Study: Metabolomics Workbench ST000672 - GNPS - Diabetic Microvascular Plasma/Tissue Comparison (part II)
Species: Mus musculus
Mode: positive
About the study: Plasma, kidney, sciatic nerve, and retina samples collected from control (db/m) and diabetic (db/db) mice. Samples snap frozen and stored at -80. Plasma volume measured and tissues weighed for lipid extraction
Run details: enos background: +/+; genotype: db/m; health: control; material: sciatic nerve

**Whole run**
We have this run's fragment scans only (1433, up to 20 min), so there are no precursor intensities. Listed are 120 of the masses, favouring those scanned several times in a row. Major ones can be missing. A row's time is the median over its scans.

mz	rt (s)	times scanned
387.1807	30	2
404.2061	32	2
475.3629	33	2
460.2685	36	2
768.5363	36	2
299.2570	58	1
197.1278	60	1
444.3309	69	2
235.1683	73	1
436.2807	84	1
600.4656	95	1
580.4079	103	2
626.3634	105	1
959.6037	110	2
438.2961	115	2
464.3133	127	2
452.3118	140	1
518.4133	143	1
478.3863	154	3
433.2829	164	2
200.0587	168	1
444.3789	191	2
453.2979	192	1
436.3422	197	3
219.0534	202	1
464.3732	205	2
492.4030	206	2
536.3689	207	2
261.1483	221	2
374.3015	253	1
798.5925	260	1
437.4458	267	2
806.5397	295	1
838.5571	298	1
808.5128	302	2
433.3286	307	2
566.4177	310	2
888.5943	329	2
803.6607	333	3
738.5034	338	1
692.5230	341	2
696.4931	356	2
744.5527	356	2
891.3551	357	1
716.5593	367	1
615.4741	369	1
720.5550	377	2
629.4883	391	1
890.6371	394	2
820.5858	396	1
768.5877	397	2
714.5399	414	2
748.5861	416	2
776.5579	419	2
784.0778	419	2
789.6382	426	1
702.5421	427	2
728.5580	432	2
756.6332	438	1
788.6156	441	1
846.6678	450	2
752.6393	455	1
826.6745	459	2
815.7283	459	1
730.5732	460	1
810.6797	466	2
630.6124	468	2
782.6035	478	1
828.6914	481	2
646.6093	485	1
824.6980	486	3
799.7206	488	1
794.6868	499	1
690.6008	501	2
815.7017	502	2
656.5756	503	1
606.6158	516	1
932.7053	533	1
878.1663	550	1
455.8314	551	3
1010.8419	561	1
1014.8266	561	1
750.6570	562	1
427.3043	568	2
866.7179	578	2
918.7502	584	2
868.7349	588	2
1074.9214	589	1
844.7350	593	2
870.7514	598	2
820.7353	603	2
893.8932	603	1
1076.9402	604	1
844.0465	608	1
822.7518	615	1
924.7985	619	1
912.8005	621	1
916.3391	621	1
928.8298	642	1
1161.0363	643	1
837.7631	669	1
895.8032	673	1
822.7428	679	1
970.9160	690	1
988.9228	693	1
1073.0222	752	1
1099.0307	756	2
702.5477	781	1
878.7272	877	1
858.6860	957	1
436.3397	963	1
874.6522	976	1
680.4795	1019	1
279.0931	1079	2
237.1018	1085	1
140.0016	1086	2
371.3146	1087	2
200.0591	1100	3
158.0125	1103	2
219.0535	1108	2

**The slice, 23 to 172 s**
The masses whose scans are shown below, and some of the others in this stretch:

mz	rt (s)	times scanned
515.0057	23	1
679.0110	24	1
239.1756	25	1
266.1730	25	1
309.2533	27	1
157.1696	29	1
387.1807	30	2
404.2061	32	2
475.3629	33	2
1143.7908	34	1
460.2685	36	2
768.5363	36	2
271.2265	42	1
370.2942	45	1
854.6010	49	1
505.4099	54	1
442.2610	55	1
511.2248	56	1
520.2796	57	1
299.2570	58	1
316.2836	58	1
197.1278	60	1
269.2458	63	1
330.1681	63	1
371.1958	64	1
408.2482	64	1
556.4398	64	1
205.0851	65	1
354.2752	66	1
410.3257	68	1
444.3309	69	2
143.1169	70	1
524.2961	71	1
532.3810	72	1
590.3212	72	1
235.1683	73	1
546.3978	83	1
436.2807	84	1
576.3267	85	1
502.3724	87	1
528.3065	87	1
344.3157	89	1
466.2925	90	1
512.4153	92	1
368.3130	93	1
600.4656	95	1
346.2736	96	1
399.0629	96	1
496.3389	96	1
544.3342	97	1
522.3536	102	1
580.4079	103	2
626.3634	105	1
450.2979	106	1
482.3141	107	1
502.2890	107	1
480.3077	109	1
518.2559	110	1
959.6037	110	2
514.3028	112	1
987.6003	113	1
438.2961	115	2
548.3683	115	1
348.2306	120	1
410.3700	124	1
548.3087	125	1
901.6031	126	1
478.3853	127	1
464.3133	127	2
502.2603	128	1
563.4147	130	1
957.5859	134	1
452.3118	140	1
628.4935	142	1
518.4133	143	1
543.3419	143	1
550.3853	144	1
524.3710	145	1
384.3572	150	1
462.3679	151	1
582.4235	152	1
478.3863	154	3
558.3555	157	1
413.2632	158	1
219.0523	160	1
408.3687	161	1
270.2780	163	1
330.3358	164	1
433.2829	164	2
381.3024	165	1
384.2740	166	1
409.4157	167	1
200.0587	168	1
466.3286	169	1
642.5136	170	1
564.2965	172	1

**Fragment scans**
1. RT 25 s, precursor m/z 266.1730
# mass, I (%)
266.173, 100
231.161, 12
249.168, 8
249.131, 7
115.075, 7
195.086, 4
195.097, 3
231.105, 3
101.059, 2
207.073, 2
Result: Formula: undetermined. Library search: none.

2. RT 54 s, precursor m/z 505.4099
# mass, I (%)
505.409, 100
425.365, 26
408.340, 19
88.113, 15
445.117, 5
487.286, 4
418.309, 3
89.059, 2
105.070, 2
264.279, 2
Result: Low-mass fragments fit 105.070 C8H9+, 89.059 C4H9O2+. Formula: undetermined. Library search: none.

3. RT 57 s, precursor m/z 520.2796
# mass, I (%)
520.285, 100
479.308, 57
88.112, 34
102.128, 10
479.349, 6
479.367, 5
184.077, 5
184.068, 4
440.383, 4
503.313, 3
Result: Low-mass fragments fit 102.128 C6H16N+, 88.112 C5H14N+. Formula: undetermined. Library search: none.

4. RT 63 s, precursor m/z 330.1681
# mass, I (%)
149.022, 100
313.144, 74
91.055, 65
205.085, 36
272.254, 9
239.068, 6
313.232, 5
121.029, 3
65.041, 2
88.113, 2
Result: Neutral losses: NH3 to 313.144. The ion is C19H24NO4+. Estimated probability 1.00. Class: Benzene and substituted derivatives.

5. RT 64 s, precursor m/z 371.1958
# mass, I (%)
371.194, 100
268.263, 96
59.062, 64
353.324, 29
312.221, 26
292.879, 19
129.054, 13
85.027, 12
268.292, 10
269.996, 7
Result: The ion is C21H27N2O4+. This ion alone may not settle the call.

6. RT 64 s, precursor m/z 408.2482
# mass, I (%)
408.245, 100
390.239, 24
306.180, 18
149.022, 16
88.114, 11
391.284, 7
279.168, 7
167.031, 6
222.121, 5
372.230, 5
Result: Neutral losses: H2O to 390.239. Ranked ion formulas (unconfirmed): C21H34N3O5+ 0.49. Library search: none.

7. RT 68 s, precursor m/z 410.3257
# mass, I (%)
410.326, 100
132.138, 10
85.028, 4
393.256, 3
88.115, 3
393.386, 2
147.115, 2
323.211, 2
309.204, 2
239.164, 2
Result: Assigned product ions: 309.204 C18H29O4+, 132.138 C7H18NO+, 85.028 C4H5O2+. Ion formula probably C24H44NO4+. Estimated probability 0.71.

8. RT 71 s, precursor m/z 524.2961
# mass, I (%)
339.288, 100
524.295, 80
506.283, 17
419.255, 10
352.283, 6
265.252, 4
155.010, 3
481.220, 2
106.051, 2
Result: Peaks explained: 419.255 C21H40O6P+, 352.283 C21H38NO3+, 339.288 C21H39O3+. The ion is C24H47NO9P+. Estimated probability 1.00. Class: Glycerophospholipids.

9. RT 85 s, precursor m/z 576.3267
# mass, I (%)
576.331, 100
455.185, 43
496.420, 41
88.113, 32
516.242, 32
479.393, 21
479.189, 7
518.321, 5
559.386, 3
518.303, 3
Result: Low-mass fragments fit 88.113 C5H14N+. Formula: undetermined. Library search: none.

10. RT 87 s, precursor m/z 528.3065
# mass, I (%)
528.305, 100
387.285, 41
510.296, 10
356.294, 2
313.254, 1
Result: Neutral losses: H2O to 510.296. Ion formula probably C27H47NO7P+. A better scan would help confirm this.

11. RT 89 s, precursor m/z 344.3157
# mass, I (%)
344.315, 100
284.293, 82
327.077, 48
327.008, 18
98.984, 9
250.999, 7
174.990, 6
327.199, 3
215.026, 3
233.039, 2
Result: Likely formula C20H41NO3 ([M+H]+, ion C20H42NO3+). Estimated probability 0.90.

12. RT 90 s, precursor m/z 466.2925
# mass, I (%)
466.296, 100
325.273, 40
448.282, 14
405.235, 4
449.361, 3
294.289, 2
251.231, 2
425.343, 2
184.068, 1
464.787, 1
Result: Assigned product ions: 448.282 C22H43NO6P+, 325.273 C20H37O3+. LPE 17:1, C22H44NO7P, [M+H]+; lysophosphatidylethanolamine by its class-specific fragments.

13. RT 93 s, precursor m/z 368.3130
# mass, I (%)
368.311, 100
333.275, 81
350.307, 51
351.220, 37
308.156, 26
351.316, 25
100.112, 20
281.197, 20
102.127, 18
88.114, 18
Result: Low-mass fragments fit 100.112 C6H14N+. Formula: undetermined. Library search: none.

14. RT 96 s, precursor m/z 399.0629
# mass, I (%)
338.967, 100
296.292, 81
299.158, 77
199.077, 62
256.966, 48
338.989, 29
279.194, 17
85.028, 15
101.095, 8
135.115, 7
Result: Low-mass fragments fit 85.028 C4H5O2+. Formula: undetermined. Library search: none.

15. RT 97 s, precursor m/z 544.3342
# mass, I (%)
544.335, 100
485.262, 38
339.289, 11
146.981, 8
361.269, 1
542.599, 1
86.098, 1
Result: Fragment formulas: 485.262 C23H43NaO7P+, 146.981 C2H5NaO4P+. Likely formula C26H52NO7P ([M+Na]+, ion C26H52NNaO7P+). Estimated probability 0.98. Class: Glycerophospholipids.

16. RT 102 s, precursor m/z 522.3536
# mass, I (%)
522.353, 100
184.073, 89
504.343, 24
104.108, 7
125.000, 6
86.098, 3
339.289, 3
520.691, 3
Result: Appears at about the same time as scan 15, and together they fit one molecule, C26H52NO7P, as [M+Na]+ there and [M+H]+ here. Assigned product ions: 504.343 C26H51NO6P+, 184.073 C5H15NO4P+. [M+H]+ of LPC 18:1, C26H52NO7P (rule-based lipid annotation).

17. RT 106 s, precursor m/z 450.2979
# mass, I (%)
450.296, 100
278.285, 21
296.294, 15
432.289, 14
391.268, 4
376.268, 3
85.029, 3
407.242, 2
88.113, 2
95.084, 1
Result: Peaks explained: 432.289 C22H43NO5P+, 296.294 C19H38NO+, 278.285 C19H36N+, 85.029 C4H5O2+. Ion formula probably C22H45NO6P+. Estimated probability 0.77.

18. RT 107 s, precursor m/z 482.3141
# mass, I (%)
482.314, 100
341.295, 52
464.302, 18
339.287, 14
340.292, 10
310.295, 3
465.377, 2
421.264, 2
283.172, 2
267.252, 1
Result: Neutral losses: C2H8NO4P to 341.295. Ion formula probably C23H47NO7P+. Estimated probability 0.88. Class: Glycerophospholipids. What was isolated is the M+2 isotope of that ion.

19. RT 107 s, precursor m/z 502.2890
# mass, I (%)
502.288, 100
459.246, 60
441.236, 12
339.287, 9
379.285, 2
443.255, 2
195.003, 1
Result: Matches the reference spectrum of LPE 18:1: C23H46NO7P, ion [M+Na]+. The chain is known only by its carbons and double bonds. Class: lysophosphatidylethanolamine.

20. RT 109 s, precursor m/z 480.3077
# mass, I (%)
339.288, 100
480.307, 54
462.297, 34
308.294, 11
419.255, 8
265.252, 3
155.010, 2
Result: Comes out with scan 19, and the two masses fit one molecule, C23H46NO7P, as [M+Na]+ there and [M+H]+ here. Peaks explained: 462.297 C23H45NO6P+, 339.288 C21H39O3+, 308.294 C20H38NO+. Fragments are those of a lysophosphatidylethanolamine. Mass fits LPE 18:1, C23H46NO7P, as [M+H]+.

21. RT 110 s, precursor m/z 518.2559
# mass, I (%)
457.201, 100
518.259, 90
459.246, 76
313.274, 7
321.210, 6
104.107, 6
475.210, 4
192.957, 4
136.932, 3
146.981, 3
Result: Low-mass fragments fit 104.107 C5H14NO+. Ranked ion formulas (unconfirmed): C28H40NO6S+ 0.13. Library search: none.

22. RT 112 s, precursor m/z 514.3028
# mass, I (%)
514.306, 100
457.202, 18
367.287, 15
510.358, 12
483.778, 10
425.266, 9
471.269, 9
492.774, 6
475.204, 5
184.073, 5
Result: Formula: undetermined. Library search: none.

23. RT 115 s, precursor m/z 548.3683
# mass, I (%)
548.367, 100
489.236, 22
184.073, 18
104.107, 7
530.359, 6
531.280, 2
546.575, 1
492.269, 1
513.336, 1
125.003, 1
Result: Level 3: LPC 20:2 | C28H54NO7P | [M+H]+.

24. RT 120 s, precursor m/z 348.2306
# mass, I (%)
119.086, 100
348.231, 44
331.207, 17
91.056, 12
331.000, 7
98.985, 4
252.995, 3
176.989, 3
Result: Peaks explained: 331.207 C24H27O+, 119.086 C9H11+. Likely formula C24H26O ([M+NH4]+, ion C24H30NO+). Estimated probability 0.90.
Chance of each structure for C24H26O [M+NH4]+:
- 2,4-Bis(1-methyl-1-phenylethyl)phenol, CC(C)(c1ccccc1)c1ccc(O)c(C(C)(C)c2ccccc2)c1 (18%)
- 3,5-bis(2-phenylpropan-2-yl)phenol, CC(C)(c1ccccc1)c1cc(O)cc(C(C)(C)c2ccccc2)c1 (3%)
- none of these (79%)

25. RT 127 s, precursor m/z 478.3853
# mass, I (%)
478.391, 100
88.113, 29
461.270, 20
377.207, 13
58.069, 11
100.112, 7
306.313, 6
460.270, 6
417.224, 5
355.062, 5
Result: Ion formula probably C29H52NO4+. A better scan would help confirm this.

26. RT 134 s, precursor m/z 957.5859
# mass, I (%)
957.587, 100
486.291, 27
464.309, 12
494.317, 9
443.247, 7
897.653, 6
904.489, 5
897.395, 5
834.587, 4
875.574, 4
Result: A weak lead: LPE 17:0, C22H46NO7P, [2M+Na]+. This ion alone may not settle the call. Estimated probability 0.65.

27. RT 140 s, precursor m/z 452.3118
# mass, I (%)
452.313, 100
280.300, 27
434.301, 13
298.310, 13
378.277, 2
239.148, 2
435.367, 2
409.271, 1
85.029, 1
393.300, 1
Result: Assigned ions: 434.301 C22H45NO5P+, 280.300 C19H38N+. [M+H]+ of LPE O-17:1, C22H46NO6P. Estimated probability 0.93.

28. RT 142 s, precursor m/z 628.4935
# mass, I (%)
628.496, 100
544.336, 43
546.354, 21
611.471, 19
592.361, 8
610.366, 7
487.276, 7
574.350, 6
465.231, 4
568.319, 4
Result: Neutral losses: NH3 to 611.471. Ion formula probably C32H70NO10+. A better scan would help confirm this.

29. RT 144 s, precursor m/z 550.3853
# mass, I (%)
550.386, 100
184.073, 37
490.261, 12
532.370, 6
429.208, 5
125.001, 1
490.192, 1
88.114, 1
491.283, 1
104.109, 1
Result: Likely the lipid LPC 20:1 (C28H56NO7P, [M+H]+). A better scan would help confirm this. Estimated probability 0.72.

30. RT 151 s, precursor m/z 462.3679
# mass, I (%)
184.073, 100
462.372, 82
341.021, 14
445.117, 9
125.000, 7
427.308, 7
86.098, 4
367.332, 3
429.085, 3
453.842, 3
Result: Fragment formulas: 184.073 C5H15NO4P+, 125.000 C2H6O4P+. The ion is C25H53NO4P+. Estimated probability 0.98.

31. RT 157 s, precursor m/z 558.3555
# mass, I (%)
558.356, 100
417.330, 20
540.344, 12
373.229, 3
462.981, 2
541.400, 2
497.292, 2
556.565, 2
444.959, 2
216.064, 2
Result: Neutral losses: H2O to 540.344. Likely formula C29H52NO7P ([M+H]+, ion C29H53NO7P+). Estimated probability 0.92. Class: Glycerophospholipids. A better scan would help confirm this.

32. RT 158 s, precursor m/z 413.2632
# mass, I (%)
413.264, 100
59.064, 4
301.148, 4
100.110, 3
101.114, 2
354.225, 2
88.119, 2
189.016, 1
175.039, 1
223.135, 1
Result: Fragments: 189.016 C8H6NaO4+, 175.039 C10H7O3+. Ion formula probably C24H38NaO4+.

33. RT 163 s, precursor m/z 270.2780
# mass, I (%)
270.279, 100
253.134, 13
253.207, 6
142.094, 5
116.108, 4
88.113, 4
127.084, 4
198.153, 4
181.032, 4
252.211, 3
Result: Ion formula probably C17H36NO+. This spectrum alone may not be enough to confirm it.

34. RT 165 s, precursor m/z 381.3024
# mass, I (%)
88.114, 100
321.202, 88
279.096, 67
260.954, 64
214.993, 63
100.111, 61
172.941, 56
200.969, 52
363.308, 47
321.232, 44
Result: Low-mass fragments fit 100.111 C6H14N+. Formula: undetermined. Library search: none.

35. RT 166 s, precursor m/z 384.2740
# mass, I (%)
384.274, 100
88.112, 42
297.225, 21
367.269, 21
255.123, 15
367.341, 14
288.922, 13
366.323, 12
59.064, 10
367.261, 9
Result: Low-mass fragments fit 88.112 C5H14N+. Formula: undetermined. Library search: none.

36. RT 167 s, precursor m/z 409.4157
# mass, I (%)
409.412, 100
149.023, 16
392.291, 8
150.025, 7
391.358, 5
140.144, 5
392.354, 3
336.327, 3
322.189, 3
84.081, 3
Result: Low-mass fragments fit 140.144 C9H18N+, 84.081 C5H10N+. Possible markers: 84.081 (lysine or pipecolate immonium). Formula: undetermined. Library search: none.

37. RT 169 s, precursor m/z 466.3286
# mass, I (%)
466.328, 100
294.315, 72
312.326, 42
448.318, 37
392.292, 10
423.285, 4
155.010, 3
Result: Fragments: 448.318 C23H47NO5P+, 423.285 C21H44O6P+, 392.292 C20H43NO4P+, 312.326 C20H42NO+, 294.315 C20H40N+, 155.010 C3H8O5P+. The ion is C23H49NO6P+. Estimated probability 1.00. Class: Glycerophospholipids.

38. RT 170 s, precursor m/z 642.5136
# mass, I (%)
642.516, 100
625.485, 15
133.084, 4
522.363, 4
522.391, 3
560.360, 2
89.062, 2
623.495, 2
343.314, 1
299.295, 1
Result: [M+NH4]+ of C33H68O10; a weak lead is CCCCCCCCCCCCCCCOCCOCCOCCOCCOCCOCCOCCOCCOCCO or something close to it. A better scan would help confirm this. Estimated probability 0.56.

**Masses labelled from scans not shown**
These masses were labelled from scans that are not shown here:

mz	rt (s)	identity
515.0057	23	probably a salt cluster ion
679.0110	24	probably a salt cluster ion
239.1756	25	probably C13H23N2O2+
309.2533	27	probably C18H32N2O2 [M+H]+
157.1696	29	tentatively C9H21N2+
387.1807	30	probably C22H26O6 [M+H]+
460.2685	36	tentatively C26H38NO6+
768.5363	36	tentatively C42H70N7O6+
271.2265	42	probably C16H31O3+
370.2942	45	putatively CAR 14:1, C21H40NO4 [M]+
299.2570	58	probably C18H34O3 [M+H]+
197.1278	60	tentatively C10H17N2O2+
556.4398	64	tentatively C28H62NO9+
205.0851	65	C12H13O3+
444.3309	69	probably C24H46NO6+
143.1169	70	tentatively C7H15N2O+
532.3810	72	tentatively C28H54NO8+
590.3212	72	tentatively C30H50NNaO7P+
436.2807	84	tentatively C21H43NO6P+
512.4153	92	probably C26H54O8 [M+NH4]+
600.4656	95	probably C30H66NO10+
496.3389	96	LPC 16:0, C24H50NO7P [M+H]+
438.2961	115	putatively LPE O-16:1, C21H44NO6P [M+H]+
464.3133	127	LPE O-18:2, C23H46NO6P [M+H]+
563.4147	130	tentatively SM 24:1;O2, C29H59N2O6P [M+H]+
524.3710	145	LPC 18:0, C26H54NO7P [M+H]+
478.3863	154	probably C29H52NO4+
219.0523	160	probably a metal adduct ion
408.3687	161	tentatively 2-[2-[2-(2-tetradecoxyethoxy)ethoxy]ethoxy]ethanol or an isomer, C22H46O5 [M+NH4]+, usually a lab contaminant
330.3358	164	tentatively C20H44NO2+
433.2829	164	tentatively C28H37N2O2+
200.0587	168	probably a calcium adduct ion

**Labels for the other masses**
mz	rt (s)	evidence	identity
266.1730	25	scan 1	unlabelled
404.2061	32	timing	probably [M+NH4]+ of the molecule that gives 387.1807 (C22H26O6)
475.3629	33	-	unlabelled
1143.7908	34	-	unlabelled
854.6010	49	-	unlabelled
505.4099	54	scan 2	unlabelled
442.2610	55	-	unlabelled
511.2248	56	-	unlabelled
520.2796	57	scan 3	unlabelled
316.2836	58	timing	probably [M+NH4]+ of the molecule that gives 299.2570 (C18H34O3)
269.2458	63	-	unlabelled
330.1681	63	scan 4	C19H24NO4+
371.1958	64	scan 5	probably C21H27N2O4+
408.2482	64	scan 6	unlabelled
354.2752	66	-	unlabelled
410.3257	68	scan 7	tentatively C24H44NO4+
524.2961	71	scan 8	C24H47NO9P+
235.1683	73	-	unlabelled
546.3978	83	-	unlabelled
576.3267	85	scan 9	unlabelled
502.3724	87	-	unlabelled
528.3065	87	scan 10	tentatively C27H47NO7P+
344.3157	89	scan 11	probably C20H41NO3 [M+H]+
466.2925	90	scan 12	LPE 17:1, C22H44NO7P [M+H]+
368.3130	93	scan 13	unlabelled
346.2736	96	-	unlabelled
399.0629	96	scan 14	unlabelled
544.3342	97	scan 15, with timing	probably [M+Na]+ of the molecule that gives 522.3536 (LPC 18:1)
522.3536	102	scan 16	LPC 18:1, C26H52NO7P [M+H]+
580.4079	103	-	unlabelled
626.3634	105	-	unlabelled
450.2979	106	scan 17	tentatively C22H45NO6P+
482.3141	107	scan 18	perhaps an isotope peak of C23H47NO7P+
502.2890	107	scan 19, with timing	probably [M+Na]+ of the molecule that gives 480.3077 (LPE 18:1)
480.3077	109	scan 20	LPE 18:1, C23H46NO7P [M+H]+
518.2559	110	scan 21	unlabelled
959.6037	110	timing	probably [2M+H]+ of the molecule that gives 480.3077 (LPE 18:1)
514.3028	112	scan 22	unlabelled
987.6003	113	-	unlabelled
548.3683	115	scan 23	LPC 20:2, C28H54NO7P [M+H]+
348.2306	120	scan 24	probably C24H26O [M+NH4]+
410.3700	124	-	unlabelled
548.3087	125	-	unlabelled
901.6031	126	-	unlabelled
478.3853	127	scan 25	tentatively C29H52NO4+
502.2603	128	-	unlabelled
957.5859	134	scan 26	tentatively LPE 17:0, C22H46NO7P [2M+Na]+
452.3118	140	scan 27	LPE O-17:1, C22H46NO6P [M+H]+
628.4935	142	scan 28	tentatively C32H70NO10+
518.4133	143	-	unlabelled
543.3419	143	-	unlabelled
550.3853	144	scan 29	likely LPC 20:1, C28H56NO7P [M+H]+
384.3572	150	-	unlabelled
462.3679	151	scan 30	C25H53NO4P+
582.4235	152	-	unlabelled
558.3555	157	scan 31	probably C29H52NO7P [M+H]+
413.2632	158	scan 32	tentatively C24H38NaO4+
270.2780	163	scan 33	tentatively C17H36NO+
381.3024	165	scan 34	unlabelled
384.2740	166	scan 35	unlabelled
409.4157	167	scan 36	unlabelled
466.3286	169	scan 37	C23H49NO6P+
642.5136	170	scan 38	tentatively CCCCCCCCCCCCCCCOCCOCCOCCOCCOCCOCCOCCOCCOCCO or an isomer, C33H68O10 [M+NH4]+, usually a lab contaminant
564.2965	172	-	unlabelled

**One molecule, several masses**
- At 30 s, 2 masses probably come from one molecule, C22H26O6: 387.1807 [M+H]+ and 404.2061 [M+NH4]+.
- At 58 s, 2 masses probably come from one molecule, C18H34O3: 299.2570 [M+H]+ and 316.2836 [M+NH4]+.
- At 102 s, 2 masses probably come from one molecule, LPC 18:1 (C26H52NO7P): 522.3536 [M+H]+ and 544.3342 [M+Na]+.
- At 109 s, 3 masses probably come from one molecule, LPE 18:1 (C23H46NO7P): 480.3077 [M+H]+, 502.2890 [M+Na]+ and 959.6037 [2M+H]+.